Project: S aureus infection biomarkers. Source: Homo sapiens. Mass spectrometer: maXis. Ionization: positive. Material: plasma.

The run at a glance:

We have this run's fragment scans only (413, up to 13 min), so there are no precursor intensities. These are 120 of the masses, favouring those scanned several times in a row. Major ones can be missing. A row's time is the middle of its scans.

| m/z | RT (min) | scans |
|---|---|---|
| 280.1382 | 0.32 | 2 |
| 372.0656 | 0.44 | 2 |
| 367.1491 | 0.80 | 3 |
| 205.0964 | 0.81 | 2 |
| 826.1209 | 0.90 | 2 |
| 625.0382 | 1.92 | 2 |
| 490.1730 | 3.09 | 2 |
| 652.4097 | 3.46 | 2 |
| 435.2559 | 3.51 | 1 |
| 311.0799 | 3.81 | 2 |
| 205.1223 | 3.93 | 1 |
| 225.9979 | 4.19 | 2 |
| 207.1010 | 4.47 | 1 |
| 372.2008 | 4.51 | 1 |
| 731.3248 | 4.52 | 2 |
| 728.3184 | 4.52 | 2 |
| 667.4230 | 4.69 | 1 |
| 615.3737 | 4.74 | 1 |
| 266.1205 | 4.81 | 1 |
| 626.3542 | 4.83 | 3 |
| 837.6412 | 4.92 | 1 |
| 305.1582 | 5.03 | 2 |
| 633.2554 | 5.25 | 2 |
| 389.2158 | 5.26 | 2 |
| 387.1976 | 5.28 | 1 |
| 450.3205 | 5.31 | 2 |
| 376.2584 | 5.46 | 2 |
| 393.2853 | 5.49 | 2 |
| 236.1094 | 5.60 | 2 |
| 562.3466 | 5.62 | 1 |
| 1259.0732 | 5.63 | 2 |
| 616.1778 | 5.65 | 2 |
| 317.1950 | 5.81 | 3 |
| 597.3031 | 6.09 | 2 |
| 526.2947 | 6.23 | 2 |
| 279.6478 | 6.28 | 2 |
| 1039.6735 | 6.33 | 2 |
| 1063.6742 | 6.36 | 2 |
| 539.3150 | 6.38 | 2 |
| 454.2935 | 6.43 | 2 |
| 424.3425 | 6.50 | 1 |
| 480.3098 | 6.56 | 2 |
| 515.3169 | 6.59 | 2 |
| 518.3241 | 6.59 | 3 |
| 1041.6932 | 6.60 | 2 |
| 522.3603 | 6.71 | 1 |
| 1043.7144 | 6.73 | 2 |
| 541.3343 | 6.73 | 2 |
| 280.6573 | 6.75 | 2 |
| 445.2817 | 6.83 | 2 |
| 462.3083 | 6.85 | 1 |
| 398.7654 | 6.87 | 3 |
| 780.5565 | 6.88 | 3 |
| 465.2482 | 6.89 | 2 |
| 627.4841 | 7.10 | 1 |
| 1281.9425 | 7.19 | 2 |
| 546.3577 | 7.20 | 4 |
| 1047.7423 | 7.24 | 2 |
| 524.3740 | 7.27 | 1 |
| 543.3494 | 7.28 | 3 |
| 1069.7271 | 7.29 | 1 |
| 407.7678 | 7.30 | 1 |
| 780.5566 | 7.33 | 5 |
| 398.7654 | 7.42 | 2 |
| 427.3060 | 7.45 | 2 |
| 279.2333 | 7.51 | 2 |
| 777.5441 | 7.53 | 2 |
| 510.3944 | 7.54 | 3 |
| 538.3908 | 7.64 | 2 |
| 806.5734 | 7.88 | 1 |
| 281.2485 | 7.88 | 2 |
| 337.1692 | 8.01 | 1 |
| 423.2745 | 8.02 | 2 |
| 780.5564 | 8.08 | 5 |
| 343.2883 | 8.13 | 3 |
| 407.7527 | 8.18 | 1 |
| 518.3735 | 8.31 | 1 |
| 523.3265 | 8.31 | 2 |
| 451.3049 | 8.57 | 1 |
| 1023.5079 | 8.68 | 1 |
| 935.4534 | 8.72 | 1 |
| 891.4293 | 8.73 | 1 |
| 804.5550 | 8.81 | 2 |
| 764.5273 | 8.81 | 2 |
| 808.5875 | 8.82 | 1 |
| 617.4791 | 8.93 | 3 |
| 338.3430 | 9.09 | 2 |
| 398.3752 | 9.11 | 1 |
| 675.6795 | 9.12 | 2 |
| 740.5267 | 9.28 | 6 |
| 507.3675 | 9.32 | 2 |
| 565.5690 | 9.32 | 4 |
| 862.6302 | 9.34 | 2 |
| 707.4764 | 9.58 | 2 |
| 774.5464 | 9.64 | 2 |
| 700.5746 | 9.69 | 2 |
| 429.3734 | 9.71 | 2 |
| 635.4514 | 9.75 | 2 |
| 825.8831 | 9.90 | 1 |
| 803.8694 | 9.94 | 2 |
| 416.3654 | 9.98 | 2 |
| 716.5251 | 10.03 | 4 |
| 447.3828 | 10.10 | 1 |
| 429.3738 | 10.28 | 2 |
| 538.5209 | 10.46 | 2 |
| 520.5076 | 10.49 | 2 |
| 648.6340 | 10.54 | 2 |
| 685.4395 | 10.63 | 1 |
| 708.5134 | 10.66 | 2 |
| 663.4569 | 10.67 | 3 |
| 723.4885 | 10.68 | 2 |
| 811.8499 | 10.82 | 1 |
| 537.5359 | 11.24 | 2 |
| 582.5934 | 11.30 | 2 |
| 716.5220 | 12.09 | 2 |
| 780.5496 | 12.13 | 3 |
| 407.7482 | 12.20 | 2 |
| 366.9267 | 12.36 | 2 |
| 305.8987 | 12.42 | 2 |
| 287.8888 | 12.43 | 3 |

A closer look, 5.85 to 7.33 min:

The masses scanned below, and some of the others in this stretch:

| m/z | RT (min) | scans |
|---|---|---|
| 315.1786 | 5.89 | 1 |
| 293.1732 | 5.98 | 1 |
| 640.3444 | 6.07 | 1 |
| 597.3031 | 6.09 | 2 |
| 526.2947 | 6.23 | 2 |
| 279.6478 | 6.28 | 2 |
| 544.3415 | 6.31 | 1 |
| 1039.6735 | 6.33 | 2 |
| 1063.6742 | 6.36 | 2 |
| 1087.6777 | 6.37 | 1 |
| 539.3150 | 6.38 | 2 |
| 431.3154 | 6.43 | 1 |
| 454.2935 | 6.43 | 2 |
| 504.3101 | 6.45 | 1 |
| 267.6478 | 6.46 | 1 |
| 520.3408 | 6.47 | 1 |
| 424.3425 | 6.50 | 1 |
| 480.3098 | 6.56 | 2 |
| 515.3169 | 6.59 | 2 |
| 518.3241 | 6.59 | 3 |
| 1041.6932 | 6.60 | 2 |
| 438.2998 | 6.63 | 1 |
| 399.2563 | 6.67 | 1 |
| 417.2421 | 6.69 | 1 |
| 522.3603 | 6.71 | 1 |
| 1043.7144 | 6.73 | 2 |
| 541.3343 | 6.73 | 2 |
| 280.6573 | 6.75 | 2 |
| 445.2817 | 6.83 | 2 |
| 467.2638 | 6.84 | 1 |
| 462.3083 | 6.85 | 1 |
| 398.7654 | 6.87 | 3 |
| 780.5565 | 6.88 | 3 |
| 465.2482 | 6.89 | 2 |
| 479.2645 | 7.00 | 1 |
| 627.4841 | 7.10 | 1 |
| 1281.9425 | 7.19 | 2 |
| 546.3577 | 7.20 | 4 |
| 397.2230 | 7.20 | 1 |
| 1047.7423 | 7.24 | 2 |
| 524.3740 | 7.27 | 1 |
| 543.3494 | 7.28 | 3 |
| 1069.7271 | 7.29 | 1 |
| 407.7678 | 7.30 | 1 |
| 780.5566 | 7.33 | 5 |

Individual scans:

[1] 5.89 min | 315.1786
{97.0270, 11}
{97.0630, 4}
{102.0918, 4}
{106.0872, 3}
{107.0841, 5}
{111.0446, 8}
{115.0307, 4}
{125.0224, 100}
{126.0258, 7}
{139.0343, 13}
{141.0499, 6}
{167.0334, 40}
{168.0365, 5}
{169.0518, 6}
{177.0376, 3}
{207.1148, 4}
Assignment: Tentative composition C16H27O6+.
Peaks: m/z 97.0270 C5H5O2+ | m/z 97.0630 C6H9O+ | m/z 107.0841 C8H11+ | m/z 111.0446 C6H7O2+ | m/z 125.0224 C6H5O3+ (C10H22O3 lost) | m/z 167.0334 C8H7O4+

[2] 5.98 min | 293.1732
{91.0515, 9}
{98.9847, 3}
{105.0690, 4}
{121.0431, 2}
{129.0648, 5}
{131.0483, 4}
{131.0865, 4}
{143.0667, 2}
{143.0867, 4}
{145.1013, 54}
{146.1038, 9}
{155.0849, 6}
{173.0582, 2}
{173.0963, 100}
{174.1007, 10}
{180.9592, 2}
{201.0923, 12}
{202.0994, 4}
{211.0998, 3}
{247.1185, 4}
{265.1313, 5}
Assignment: C17H25O4+; most likely C17H24O4 as [M+H]+. No structure assigned.
Chance of each structure for C17H24O4 [M+H]+: 0.07 diethyl 2-benzylhexanedioate, CCOC(=O)CCCC(Cc1ccccc1)C(=O)OCC | 0.04 diethyl 2-ethyl-2-(2-phenylethyl)propanedioate, CCOC(=O)C(CC)(CCc1ccccc1)C(=O)OCC | 0.89 other
Peaks: m/z 131.0865 C10H11+ (C7H14O4 lost) | m/z 143.0867 C11H11+ (C6H14O4 lost) | m/z 145.1013 C11H13+ (C6H12O4 lost) | m/z 155.0849 C12H11+ | m/z 173.0963 C12H13O+ (C5H12O3 lost)

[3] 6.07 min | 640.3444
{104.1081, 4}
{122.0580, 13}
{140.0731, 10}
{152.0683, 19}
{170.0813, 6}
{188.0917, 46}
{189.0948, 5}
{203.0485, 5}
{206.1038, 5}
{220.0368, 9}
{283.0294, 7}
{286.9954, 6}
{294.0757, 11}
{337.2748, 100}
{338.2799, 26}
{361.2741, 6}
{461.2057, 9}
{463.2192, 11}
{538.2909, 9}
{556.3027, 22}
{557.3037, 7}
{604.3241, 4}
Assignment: C29H55NO12P+; most likely C29H54NO12P as [M+H]+. No structure assigned. Likely class: Glycerophospholipids.
Chance of each structure for C29H54NO12P [M+H]+: 0.44 CCCCCC=CCC=CCCCCCCCC(=O)OCC(O)COP(=O)(O)OCCNCC1(O)OCC(O)C(O)C1O | 0.27 CCCCCC=CCC=CCCCCCCCC(=O)OC(CO)COP(=O)(O)OCCNCC1(O)OCC(O)C(O)C1O | 0.06 Hexosyl LPE 18:2, CCCCCC=CCC=CCCCCCCCC(=O)OC(CO)COP(=O)(O)OCCNC1OC(CO)C(O)C(O)C1O | 0.23 other
Peaks: m/z 104.1081 C5H14NO+ | m/z 122.0580 C7H8NO+ | m/z 170.0813 C8H12NO3+ | m/z 188.0917 C8H14NO4+ | m/z 206.1038 C8H16NO5+ | m/z 337.2748 C21H37O3+ | m/z 361.2741 C23H37O3+ | m/z 556.3027 C28H47NO8P+ | m/z 604.3241 C29H51NO10P+ (2 H2O lost)

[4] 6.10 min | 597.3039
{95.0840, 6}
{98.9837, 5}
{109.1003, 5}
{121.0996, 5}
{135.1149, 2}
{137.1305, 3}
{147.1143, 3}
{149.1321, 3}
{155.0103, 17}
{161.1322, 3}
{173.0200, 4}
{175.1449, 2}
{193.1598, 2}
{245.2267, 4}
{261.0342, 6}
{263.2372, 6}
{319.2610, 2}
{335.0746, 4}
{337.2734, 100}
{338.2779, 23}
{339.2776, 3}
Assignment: Tentatively the lipid LPI 18:2 (C27H49O12P, [M+H]+).
Peaks: m/z 95.0840 C7H11+ | m/z 98.9837 H4O4P+ | m/z 109.1003 C8H13+ | m/z 121.0996 C9H13+ | m/z 155.0103 C3H8O5P+ | m/z 245.2267 C18H29+ | m/z 263.2372 C18H31O+ | m/z 335.0746 C9H20O11P+ | m/z 337.2734 C21H37O3+

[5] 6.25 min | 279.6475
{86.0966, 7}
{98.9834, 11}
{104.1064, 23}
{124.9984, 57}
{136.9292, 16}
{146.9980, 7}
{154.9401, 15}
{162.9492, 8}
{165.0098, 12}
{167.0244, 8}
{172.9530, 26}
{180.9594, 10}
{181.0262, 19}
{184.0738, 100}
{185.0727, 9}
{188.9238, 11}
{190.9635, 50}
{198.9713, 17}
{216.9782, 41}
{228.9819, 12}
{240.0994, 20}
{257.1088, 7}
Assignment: Unknown.

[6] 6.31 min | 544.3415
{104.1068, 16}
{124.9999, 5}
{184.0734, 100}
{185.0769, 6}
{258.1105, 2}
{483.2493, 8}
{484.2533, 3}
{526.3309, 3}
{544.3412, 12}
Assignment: Lipid: LPC 20:4 (C28H50NO7P, [M+H]+).
Peaks: m/z 104.1068 C5H14NO+ | m/z 124.9999 C2H6O4P+ | m/z 544.3412 C28H51NO7P+ (precursor)

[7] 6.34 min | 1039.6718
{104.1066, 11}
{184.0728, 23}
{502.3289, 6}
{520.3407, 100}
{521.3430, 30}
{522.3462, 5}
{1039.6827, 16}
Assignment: Tentative composition C52H101N2O14P2+. Much of the strong signal is not assigned to this ion.

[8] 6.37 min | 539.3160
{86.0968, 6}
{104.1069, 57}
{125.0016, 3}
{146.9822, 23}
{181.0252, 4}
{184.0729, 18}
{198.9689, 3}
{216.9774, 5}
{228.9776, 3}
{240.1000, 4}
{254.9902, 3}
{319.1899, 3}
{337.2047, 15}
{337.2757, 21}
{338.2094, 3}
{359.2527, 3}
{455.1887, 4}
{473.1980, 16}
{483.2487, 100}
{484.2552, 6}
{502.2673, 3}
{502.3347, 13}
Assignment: Tentative composition C27H48NaO9+. Another ion of the same compound would help confirm this. Much of the strong signal is not assigned to this ion.

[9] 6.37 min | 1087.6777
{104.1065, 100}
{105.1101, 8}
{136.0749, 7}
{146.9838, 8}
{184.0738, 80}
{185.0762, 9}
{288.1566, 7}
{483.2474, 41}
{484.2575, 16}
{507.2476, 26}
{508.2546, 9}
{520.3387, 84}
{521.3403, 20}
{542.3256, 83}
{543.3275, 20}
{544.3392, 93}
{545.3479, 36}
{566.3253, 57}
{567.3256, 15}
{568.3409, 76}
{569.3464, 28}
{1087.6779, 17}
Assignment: Appears at about the same time as scan 6, and together they fit one molecule, C28H50NO7P, as [M+H]+ there and [2M+H]+ here. That would make the ion C56H101N2O14P2+.

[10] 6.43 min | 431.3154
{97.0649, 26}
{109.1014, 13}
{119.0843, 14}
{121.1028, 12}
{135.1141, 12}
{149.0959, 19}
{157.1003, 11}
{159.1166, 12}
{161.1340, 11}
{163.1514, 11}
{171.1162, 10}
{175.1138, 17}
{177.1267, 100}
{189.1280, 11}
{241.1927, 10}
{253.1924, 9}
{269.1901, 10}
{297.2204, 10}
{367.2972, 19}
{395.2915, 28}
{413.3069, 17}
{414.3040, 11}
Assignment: [M+H]+ of C27H42O4, probably CC(CCCC(C)C1CCC2C3C(O)CC4=CC(=O)CCC4(C)C3CCC12C)C(=O)O. Likely class: Steroids and steroid derivatives.
Chance of each structure for C27H42O4 [M+H]+: 0.80 CC(CCCC(C)C1CCC2C3C(O)CC4=CC(=O)CCC4(C)C3CCC12C)C(=O)O | 0.07 CC(CCCC(C)C1CCC2C3CCC4=CC(=O)C(O)CC4(C)C3CCC12C)C(=O)O | 0.13 other
Peaks: m/z 97.0649 C6H9O+ | m/z 109.1014 C8H13+ | m/z 119.0843 C9H11+ | m/z 149.0959 C10H13O+ | m/z 157.1003 C12H13+ | m/z 159.1166 C12H15+ | m/z 171.1162 C13H15+ | m/z 177.1267 C12H17O+ | m/z 189.1280 C13H17O+ | m/z 241.1927 C18H25+ (C9H18O4 lost) | m/z 253.1924 C19H25+ (C8H18O4 lost) | m/z 269.1901 C19H25O+ (C8H18O3 lost) | m/z 297.2204 C21H29O+ (C6H14O3 lost) | m/z 367.2972 C26H39O+ (CH2O2 + H2O lost) | m/z 395.2915 C27H39O2+ (2 H2O lost) | m/z 413.3069 C27H41O3+ (H2O lost)

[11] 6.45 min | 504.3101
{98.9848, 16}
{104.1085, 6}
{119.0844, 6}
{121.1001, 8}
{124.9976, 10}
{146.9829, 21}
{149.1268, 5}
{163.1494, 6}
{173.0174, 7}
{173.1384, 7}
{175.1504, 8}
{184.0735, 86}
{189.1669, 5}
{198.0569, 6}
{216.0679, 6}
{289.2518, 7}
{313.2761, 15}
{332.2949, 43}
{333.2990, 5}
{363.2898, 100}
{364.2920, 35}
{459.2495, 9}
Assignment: Ion formula C25H47NO7P+; adduct and structure open. Likely class: Glycerophospholipids.
Peaks: m/z 98.9848 H4O4P+ | m/z 104.1085 C5H14NO+ | m/z 119.0844 C9H11+ | m/z 121.1001 C9H13+ | m/z 124.9976 C2H6O4P+ | m/z 146.9829 C4H4O4P+ | m/z 163.1494 C12H19+ | m/z 289.2518 C20H33O+ | m/z 332.2949 C22H38NO+ (C3H9O6P lost) | m/z 363.2898 C23H39O3+ (C2H8NO4P lost) | m/z 459.2495 C23H40O7P+ (C2H7N lost)

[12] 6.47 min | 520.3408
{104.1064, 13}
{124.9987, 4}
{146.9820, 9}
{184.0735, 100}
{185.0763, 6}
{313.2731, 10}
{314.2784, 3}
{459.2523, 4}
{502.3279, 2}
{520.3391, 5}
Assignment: Tentatively the lipid LPC 18:2 (C26H50NO7P, [M+H]+).
Peaks: m/z 104.1064 C5H14NO+ | m/z 124.9987 C2H6O4P+ | m/z 146.9820 C4H4O4P+ | m/z 313.2731 C19H37O3+ | m/z 520.3391 C26H51NO7P+ (precursor)

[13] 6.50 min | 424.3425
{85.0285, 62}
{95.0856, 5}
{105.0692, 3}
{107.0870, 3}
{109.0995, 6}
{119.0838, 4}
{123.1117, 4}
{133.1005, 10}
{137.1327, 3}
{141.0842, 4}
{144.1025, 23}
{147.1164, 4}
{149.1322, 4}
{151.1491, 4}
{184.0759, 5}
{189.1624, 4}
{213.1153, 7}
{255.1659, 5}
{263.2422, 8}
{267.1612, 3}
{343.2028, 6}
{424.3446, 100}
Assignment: Probably CAR 18:2, C25H46NO4, as [M]+.
Peaks: m/z 85.0285 C4H5O2+ | m/z 95.0856 C7H11+ | m/z 105.0692 C8H9+ | m/z 107.0870 C8H11+ | m/z 109.0995 C8H13+ | m/z 119.0838 C9H11+ | m/z 133.1005 C10H13+ | m/z 137.1327 C10H17+ | m/z 144.1025 C7H14NO2+ | m/z 147.1164 C11H15+ | m/z 149.1322 C11H17+ | m/z 151.1491 C11H19+ | m/z 189.1624 C14H21+ | m/z 267.1612 C15H23O4+ (C10H23N lost) | m/z 424.3446 C25H46NO4+ (precursor)

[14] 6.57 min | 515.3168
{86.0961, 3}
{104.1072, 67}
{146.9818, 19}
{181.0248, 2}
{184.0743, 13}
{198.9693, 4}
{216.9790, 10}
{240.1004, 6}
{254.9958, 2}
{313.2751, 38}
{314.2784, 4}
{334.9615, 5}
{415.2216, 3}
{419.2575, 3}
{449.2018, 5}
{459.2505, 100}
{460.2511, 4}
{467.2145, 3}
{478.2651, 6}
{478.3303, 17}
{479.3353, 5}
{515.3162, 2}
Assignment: Mass differences fit C4H8 to 459.2505. Low-mass fragments fit 104.1072 C5H14NO+.

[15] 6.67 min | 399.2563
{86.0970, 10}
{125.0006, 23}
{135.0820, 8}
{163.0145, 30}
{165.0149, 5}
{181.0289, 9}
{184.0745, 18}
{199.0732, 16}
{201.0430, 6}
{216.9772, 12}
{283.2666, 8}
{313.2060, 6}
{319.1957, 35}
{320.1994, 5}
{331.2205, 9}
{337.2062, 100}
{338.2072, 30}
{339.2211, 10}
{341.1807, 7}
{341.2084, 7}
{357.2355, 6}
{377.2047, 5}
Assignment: Tentative composition C18H40O7P+. This scan alone may not settle the call. Much of the strong signal is not assigned to this ion.

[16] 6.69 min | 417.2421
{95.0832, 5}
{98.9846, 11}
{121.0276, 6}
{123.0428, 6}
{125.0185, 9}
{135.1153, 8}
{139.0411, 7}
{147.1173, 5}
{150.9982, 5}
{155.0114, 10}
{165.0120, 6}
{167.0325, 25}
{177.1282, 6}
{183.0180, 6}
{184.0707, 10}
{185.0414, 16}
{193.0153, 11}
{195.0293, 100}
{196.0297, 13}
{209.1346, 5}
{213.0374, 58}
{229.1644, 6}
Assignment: Tentative composition C21H38O6P+. Another ion of the same compound would help confirm this.

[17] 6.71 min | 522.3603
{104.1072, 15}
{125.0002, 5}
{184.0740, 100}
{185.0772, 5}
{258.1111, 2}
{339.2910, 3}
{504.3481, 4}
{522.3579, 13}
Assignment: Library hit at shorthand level: LPC 18:1 | C26H52NO7P | [M+H]+. Belongs to lysophosphatidylcholine.
Peaks: m/z 104.1072 C5H14NO+ | m/z 125.0002 C2H6O4P+ | m/z 504.3481 C26H51NO6P+ (H2O lost) | m/z 522.3579 C26H53NO7P+ (precursor)

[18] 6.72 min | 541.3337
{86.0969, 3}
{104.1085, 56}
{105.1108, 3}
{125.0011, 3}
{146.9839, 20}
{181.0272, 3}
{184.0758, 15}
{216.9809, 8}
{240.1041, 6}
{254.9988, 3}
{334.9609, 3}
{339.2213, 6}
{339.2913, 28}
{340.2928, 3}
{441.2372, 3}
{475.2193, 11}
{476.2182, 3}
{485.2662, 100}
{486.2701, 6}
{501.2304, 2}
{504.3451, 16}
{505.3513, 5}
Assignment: Mass differences fit C4H8 to 485.2662. Low-mass fragments fit 104.1085 C5H14NO+.

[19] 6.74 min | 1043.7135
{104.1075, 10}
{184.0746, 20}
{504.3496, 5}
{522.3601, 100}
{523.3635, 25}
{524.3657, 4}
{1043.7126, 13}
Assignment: Comes out with scan 17, and the two masses fit one molecule, C26H52NO7P, as [M+H]+ there and [2M+H]+ here. The ion is then C52H105N2O14P2+.

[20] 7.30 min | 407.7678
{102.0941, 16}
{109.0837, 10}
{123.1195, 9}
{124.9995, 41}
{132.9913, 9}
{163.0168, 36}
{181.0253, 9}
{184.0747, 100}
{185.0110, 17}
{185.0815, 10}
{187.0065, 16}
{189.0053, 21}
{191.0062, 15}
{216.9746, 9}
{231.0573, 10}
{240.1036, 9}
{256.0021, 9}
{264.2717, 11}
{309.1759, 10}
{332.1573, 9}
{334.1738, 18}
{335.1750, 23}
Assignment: Not annotated.

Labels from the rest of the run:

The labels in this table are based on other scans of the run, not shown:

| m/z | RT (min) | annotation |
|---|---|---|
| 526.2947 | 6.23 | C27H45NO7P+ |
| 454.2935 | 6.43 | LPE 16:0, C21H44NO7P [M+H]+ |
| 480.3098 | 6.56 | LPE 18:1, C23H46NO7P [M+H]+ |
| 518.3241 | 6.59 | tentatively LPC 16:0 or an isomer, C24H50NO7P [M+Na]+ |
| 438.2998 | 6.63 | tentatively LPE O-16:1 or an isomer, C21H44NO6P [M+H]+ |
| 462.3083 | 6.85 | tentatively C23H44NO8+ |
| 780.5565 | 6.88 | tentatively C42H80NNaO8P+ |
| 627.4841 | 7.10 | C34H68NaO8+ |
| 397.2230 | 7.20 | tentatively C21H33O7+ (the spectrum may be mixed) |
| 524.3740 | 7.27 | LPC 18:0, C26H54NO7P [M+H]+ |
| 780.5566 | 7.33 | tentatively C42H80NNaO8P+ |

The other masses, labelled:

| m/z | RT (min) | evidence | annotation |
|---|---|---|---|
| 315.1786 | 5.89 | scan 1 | tentatively C16H27O6+ |
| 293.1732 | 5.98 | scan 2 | probably C17H24O4 [M+H]+ |
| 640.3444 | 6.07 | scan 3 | probably C29H54NO12P [M+H]+ |
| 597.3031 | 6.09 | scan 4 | tentatively LPI 18:2, C27H49O12P [M+H]+ |
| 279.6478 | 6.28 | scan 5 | no label |
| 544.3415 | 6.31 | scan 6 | LPC 20:4, C28H50NO7P [M+H]+ |
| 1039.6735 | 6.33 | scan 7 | tentatively C52H101N2O14P2+ (the spectrum may be mixed) |
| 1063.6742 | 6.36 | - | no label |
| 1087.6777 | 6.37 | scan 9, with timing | probably [2M+H]+ of the molecule that gives 544.3415 (LPC 20:4) |
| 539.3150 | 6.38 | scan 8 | tentatively C27H48NaO9+ (the spectrum may be mixed) |
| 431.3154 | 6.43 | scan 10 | likely CC(CCCC(C)C1CCC2C3C(O)CC4=CC(=O)CCC4(C)C3CCC12C)C(=O)O, C27H42O4 [M+H]+ |
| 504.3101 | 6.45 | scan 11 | C25H47NO7P+ |
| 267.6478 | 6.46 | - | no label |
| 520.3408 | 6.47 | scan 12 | tentatively LPC 18:2, C26H50NO7P [M+H]+ |
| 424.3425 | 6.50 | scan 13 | likely CAR 18:2, C25H46NO4 [M]+ |
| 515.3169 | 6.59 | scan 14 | no label |
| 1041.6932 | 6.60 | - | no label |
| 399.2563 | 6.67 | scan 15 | tentatively C18H40O7P+ (the spectrum may be mixed) |
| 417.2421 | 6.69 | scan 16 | tentatively C21H38O6P+ |
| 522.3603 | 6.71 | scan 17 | putatively LPC 18:1, C26H52NO7P [M+H]+ |
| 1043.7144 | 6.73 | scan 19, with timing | probably [2M+H]+ of the molecule that gives 522.3603 (putatively LPC 18:1) |
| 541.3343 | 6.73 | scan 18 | no label |
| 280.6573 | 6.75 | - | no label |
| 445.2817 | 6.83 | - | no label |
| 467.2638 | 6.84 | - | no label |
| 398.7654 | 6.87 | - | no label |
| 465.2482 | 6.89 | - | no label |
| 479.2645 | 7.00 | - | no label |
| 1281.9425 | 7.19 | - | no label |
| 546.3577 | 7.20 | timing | probably [M+Na]+ of the molecule that gives 524.3740 (LPC 18:0) |
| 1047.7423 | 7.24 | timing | probably [2M+H]+ of the molecule that gives 524.3740 (LPC 18:0) |
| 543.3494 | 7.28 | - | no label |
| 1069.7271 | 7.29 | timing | probably [2M+Na]+ of the molecule that gives 524.3740 (LPC 18:0) |
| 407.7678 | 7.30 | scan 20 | no label |

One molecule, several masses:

- At 6.31 min, 2 masses probably come from one molecule, LPC 20:4 (C28H50NO7P): 544.3415 [M+H]+ and 1087.6777 [2M+H]+.
- At 6.71 min, 2 masses probably come from one molecule, putatively LPC 18:1 (C26H52NO7P): 522.3603 [M+H]+ and 1043.7144 [2M+H]+.
- At 7.27 min, 4 masses probably come from one molecule, LPC 18:0 (C26H54NO7P): 524.3740 [M+H]+, 546.3577 [M+Na]+, 1047.7423 [2M+H]+ and 1069.7271 [2M+Na]+.